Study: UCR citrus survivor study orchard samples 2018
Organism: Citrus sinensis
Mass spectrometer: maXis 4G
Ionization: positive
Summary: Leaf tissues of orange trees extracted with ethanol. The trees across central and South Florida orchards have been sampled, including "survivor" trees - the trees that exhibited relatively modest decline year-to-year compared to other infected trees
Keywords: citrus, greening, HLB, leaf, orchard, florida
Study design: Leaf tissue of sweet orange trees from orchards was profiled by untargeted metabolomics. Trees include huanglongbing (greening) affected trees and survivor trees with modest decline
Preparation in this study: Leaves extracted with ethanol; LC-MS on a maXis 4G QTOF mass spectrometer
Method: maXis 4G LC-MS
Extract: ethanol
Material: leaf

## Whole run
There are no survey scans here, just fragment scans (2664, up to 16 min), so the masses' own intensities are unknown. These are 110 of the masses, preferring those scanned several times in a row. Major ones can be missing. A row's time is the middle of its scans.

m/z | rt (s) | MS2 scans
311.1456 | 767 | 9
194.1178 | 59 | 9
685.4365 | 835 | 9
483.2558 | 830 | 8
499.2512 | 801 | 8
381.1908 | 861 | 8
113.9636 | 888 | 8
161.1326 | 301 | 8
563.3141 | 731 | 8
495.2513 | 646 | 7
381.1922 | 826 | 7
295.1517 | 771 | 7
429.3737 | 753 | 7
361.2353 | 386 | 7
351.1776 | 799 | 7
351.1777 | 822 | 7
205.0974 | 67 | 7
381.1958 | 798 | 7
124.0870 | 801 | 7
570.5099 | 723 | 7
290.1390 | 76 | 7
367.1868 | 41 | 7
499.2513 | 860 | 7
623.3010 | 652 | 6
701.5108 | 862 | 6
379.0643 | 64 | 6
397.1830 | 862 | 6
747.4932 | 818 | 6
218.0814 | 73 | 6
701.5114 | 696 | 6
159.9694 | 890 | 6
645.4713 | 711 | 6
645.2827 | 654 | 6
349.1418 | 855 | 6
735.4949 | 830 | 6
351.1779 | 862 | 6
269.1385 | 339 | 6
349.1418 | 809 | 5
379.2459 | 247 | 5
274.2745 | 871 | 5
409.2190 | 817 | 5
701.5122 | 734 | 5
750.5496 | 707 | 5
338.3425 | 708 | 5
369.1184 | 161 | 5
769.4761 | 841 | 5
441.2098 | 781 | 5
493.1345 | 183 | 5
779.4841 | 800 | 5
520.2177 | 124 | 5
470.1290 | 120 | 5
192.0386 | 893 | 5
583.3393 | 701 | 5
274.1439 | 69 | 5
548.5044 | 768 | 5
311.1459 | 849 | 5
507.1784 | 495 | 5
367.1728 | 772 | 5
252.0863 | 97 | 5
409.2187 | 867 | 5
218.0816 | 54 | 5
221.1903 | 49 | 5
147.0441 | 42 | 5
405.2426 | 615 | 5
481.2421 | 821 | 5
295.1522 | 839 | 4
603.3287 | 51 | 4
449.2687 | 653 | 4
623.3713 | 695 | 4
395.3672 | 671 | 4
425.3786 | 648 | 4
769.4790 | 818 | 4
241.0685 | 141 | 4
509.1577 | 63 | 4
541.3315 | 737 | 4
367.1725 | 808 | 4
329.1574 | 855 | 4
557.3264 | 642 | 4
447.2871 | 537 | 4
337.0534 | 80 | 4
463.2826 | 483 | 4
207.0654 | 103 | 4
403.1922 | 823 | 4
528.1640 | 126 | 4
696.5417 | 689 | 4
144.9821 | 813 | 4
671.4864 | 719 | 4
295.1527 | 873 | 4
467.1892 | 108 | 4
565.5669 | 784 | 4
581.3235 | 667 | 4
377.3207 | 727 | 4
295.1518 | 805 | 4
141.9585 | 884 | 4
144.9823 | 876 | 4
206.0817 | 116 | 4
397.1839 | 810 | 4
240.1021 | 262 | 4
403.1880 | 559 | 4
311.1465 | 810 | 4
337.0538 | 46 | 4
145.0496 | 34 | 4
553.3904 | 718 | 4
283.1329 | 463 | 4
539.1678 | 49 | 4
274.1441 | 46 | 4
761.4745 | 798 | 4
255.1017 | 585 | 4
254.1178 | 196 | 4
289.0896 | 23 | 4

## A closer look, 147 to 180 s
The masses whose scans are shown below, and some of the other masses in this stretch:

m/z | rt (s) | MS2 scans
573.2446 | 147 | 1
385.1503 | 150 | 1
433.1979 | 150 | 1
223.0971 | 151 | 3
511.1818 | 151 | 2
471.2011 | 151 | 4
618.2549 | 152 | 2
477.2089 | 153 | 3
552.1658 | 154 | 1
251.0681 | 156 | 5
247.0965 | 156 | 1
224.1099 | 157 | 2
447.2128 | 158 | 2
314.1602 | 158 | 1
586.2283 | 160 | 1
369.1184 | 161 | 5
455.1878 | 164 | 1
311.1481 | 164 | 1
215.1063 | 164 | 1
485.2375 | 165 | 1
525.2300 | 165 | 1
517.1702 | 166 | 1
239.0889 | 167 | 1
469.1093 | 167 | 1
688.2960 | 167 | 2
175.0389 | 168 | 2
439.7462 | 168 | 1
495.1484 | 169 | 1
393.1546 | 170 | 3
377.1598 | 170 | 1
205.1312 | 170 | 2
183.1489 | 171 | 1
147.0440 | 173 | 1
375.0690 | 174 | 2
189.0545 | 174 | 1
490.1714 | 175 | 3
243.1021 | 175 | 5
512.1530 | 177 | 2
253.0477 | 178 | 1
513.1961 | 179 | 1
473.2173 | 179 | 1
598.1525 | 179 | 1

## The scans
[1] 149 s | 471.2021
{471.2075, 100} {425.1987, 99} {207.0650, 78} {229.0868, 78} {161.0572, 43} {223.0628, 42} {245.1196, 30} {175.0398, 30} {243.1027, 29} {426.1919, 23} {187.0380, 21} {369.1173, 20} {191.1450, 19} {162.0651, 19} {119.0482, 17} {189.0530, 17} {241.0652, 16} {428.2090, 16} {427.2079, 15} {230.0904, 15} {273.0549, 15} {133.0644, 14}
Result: No formula scored well. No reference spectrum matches.

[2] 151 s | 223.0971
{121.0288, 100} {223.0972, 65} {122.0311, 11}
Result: Ion C12H15O4+, likely [M+H]+ of C12H14O4; structure open. Estimated probability 0.89. Likely class: Benzene and substituted derivatives.

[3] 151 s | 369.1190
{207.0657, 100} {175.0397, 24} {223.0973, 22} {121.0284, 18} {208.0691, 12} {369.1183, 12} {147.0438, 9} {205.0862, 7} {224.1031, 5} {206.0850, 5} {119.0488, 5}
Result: Losses from the precursor: C6H10O5 to 207.0657. Assigned ions: 223.0973 C12H15O4+, 207.0657 C11H11O4+, 175.0397 C10H7O3+. Tentatively COc1cc(C=CC(=O)OC2C(CO)OC(O)C(O)C2O)cc(OC)c1O or a related isomer (C17H22O10, [M+H-H2O]+). Estimated probability 0.51.

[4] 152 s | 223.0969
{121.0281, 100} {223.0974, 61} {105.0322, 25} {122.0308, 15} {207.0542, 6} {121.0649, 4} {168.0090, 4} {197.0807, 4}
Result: Ion C12H15O4+, likely [M+H]+ of C12H14O4; structure open. This scan alone may not settle the call. Estimated probability 0.83.

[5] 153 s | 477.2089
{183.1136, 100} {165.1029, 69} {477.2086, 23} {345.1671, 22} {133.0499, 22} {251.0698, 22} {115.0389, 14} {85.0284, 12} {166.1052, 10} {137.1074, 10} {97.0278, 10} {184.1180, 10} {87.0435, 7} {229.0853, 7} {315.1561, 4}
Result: Losses from the precursor: C5H8O4 to 345.1671. By mass alone: 137.1074 C8H13N2+, 115.0389 C5H7O3+, 87.0435 C4H7O2+, 85.0284 C4H5O2+. No formula scored well. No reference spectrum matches.

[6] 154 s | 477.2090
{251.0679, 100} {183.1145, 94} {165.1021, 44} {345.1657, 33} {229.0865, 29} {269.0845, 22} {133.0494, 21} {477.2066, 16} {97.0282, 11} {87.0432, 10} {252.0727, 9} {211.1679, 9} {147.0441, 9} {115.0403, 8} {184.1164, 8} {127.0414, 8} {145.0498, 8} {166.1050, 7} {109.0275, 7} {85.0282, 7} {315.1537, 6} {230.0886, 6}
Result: Losses from the precursor: C5H8O4 to 345.1657. By mass alone: 165.1021 C9H13N2O+, 145.0498 C6H9O4+, 97.0282 C5H5O2+, 85.0282 C4H5O2+. No formula scored well. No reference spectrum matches.

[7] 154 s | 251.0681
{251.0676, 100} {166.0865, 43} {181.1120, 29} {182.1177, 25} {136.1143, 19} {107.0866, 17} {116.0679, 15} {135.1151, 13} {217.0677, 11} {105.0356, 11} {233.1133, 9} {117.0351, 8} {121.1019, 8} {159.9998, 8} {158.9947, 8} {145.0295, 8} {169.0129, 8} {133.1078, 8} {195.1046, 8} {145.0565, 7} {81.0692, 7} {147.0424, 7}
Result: By mass alone: 81.0692 C6H9+. No formula scored well. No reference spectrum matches.

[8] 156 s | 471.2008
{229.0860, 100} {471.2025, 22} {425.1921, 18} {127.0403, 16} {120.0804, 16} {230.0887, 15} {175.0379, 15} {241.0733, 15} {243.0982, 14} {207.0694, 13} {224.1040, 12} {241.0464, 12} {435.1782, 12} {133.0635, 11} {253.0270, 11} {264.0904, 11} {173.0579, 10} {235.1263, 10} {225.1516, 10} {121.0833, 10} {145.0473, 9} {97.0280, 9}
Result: Losses from the precursor: 2 H2O to 435.1782. By mass alone: 120.0804 C8H10N+, 97.0280 C5H5O2+. No formula scored well. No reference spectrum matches.

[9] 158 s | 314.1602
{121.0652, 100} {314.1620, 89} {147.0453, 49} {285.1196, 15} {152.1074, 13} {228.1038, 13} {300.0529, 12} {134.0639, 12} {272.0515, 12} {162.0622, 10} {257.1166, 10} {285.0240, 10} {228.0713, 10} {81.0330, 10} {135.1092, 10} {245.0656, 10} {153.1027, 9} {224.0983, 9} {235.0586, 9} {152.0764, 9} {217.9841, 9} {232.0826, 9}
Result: Losses from the precursor: C6H10O5 to 152.1074. By mass alone: 153.1027 C8H13N2O+, 152.1074 C9H14NO+, 121.0652 C8H9O+. No formula scored well. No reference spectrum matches.

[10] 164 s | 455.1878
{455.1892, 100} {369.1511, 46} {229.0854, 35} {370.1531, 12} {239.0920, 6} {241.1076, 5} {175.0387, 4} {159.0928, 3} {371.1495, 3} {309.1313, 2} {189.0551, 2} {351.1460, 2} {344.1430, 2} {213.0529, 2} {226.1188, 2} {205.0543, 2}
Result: Fragment formulas: 369.1511 C16H26NaO8+, 241.1076 C12H17O5+, 239.0920 C12H15O5+, 229.0854 C14H13O3+. Ion C20H32NaO10+, likely [M+Na]+ of C20H32O10; structure open. Estimated probability 0.79.

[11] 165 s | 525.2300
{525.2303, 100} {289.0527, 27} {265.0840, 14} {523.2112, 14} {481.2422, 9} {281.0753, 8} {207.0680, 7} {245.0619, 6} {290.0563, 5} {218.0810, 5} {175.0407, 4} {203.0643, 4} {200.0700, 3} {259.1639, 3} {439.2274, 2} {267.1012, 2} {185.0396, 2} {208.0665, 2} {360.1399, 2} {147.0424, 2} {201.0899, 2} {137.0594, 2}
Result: Ion formula C24H38NaO11+; adduct and structure open. This scan alone may not settle the call.

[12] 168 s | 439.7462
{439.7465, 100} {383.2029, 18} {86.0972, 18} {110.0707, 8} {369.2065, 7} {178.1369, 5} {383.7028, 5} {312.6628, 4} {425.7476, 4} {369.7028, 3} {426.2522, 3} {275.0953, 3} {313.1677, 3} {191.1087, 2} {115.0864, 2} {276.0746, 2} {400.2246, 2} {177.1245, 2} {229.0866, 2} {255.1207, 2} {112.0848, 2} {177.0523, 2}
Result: By mass alone: 115.0864 C5H11N2O+, 110.0707 C5H8N3+. No formula scored well. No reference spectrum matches.

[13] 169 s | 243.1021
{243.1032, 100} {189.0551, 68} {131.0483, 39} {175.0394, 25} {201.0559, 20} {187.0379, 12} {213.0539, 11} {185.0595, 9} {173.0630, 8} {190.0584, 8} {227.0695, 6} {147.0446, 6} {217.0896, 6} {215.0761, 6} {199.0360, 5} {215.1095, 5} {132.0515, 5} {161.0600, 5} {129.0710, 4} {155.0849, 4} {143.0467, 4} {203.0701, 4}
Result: Losses from the precursor: C3H6 to 201.0559, C5H8 to 175.0394. By mass alone: 155.0849 C12H11+. No formula scored well. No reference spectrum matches.

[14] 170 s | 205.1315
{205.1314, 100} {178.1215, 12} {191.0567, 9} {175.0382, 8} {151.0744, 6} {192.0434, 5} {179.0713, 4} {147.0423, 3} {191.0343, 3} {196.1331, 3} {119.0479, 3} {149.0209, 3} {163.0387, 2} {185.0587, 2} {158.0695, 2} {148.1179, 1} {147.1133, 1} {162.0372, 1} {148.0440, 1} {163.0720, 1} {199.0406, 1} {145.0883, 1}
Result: Losses from the precursor: HCN to 178.1215. Ion formula C10H18N2NaO+; adduct and structure open. This scan alone may not settle the call.

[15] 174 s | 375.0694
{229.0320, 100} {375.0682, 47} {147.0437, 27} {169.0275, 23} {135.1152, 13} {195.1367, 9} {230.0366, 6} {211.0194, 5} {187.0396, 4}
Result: Peaks explained: 229.0320 C7H10NaO7+, 187.0396 C11H7O3+, 147.0437 C9H7O2+. Ion C16H16NaO9+, likely [M+Na]+ of C16H16O9; structure open. Estimated probability 0.81.

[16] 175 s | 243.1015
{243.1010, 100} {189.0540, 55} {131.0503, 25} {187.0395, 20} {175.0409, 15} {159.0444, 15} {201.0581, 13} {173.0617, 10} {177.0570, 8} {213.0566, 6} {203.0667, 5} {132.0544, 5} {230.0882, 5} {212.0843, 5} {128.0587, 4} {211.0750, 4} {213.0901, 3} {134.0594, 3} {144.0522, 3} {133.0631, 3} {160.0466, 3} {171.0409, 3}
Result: Losses from the precursor: C4H8 to 187.0395. Ion formula C15H15O3+; adduct and structure open. This scan alone may not settle the call. Estimated probability 0.91.

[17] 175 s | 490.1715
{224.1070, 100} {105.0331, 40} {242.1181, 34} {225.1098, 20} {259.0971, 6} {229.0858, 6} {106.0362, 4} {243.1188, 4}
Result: Fragment formulas: 259.0971 C15H15O4+, 242.1181 C15H16NO2+, 224.1070 C15H14NO+, 105.0331 C7H5O+. Best ion formula, uncertain: C24H28NO10+. Estimated probability 0.77.

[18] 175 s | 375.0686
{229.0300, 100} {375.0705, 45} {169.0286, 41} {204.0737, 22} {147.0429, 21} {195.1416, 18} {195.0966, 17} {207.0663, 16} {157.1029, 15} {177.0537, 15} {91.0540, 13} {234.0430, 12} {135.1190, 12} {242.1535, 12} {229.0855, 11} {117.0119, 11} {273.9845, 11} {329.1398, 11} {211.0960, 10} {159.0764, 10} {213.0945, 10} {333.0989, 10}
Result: Best ion formula, uncertain: C16H16NaO9+. This scan alone may not settle the call.

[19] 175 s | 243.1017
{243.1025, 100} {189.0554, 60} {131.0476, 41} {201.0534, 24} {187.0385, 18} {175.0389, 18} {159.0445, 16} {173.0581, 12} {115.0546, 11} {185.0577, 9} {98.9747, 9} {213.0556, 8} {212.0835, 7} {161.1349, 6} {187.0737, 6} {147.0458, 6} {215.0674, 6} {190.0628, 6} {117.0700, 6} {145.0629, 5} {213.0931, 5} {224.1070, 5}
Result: Losses from the precursor: C4H8 to 187.0385, C5H8 to 175.0389. Ion formula C15H15O3+; adduct and structure open. This scan alone may not settle the call. Estimated probability 0.91.

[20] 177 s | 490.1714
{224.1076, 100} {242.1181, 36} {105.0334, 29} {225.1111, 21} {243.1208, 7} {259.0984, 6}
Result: Assigned product ions: 242.1181 C15H16NO2+, 224.1076 C15H14NO+, 105.0334 C7H5O+. Best ion formula, uncertain: C24H28NO10+. Estimated probability 0.77.

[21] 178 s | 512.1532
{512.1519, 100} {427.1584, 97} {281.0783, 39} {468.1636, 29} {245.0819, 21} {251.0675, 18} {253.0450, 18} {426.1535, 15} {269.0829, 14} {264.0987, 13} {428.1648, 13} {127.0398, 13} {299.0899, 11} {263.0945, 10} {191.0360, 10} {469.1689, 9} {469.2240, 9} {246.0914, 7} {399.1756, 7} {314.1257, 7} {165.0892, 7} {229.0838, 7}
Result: Losses from the precursor: CO2 to 468.1636, C3H2O3 to 426.1535. Ion C24H27NNaO10+, likely [M+Na]+ of C24H27NO10; structure open. This scan alone may not settle the call. Estimated probability 0.76.

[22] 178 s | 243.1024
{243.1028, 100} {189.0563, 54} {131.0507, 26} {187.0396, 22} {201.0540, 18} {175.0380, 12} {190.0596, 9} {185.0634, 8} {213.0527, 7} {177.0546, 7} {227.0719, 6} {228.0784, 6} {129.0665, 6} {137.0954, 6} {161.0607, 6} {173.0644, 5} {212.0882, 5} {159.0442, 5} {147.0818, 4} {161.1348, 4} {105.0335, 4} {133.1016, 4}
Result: Losses from the precursor: C4H8 to 187.0396. Ion formula C15H15O3+; adduct and structure open. This scan alone may not settle the call.

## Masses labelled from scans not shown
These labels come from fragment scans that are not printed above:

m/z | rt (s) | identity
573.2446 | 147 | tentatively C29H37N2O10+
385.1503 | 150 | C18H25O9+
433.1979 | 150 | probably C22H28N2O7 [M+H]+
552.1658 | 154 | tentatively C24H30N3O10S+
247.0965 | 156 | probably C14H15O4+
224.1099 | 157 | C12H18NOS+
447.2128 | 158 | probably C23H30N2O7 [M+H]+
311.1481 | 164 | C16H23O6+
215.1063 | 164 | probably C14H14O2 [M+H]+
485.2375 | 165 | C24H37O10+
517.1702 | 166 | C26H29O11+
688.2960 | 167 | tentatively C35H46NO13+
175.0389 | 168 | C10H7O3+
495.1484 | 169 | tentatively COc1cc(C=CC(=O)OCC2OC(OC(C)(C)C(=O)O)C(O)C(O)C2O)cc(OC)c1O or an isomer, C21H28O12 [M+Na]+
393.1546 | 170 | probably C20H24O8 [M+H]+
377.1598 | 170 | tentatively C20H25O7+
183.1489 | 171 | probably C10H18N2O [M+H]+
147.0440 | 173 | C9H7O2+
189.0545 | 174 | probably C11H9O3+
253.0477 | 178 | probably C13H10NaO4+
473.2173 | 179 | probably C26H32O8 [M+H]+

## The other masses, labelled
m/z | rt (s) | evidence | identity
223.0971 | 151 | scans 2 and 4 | probably C12H14O4 [M+H]+
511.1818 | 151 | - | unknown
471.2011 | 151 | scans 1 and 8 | unknown
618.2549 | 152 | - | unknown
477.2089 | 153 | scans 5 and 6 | unknown
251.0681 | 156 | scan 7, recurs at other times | unknown (perhaps background, or a peak's tail)
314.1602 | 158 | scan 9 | unknown
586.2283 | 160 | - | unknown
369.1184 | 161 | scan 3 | tentatively COc1cc(C=CC(=O)OC2C(CO)OC(O)C(O)C2O)cc(OC)c1O or an isomer, C17H22O10 [M+H-H2O]+
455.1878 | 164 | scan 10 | probably C20H32O10 [M+Na]+
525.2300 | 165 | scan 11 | probably C24H38NaO11+
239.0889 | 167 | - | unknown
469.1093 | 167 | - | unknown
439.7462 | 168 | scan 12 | unknown
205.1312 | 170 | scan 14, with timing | probably [M+Na]+ of the molecule that gives 183.1489 (C10H18N2O)
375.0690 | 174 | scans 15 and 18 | probably C16H16O9 [M+Na]+
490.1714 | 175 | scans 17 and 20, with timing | probably [M+H]+ of the molecule that gives 512.1530 (C24H27NO10)
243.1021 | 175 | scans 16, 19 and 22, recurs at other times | probably C15H15O3+ (perhaps background, or a peak's tail)
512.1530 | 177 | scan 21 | probably C24H27NO10 [M+Na]+
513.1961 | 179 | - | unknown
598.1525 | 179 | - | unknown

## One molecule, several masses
- At 171 s, 2 masses probably come from one molecule, C10H18N2O: 183.1489 [M+H]+ and 205.1312 [M+Na]+.
- At 177 s, 2 masses probably come from one molecule, C24H27NO10: 512.1530 [M+Na]+ and 490.1714 [M+H]+.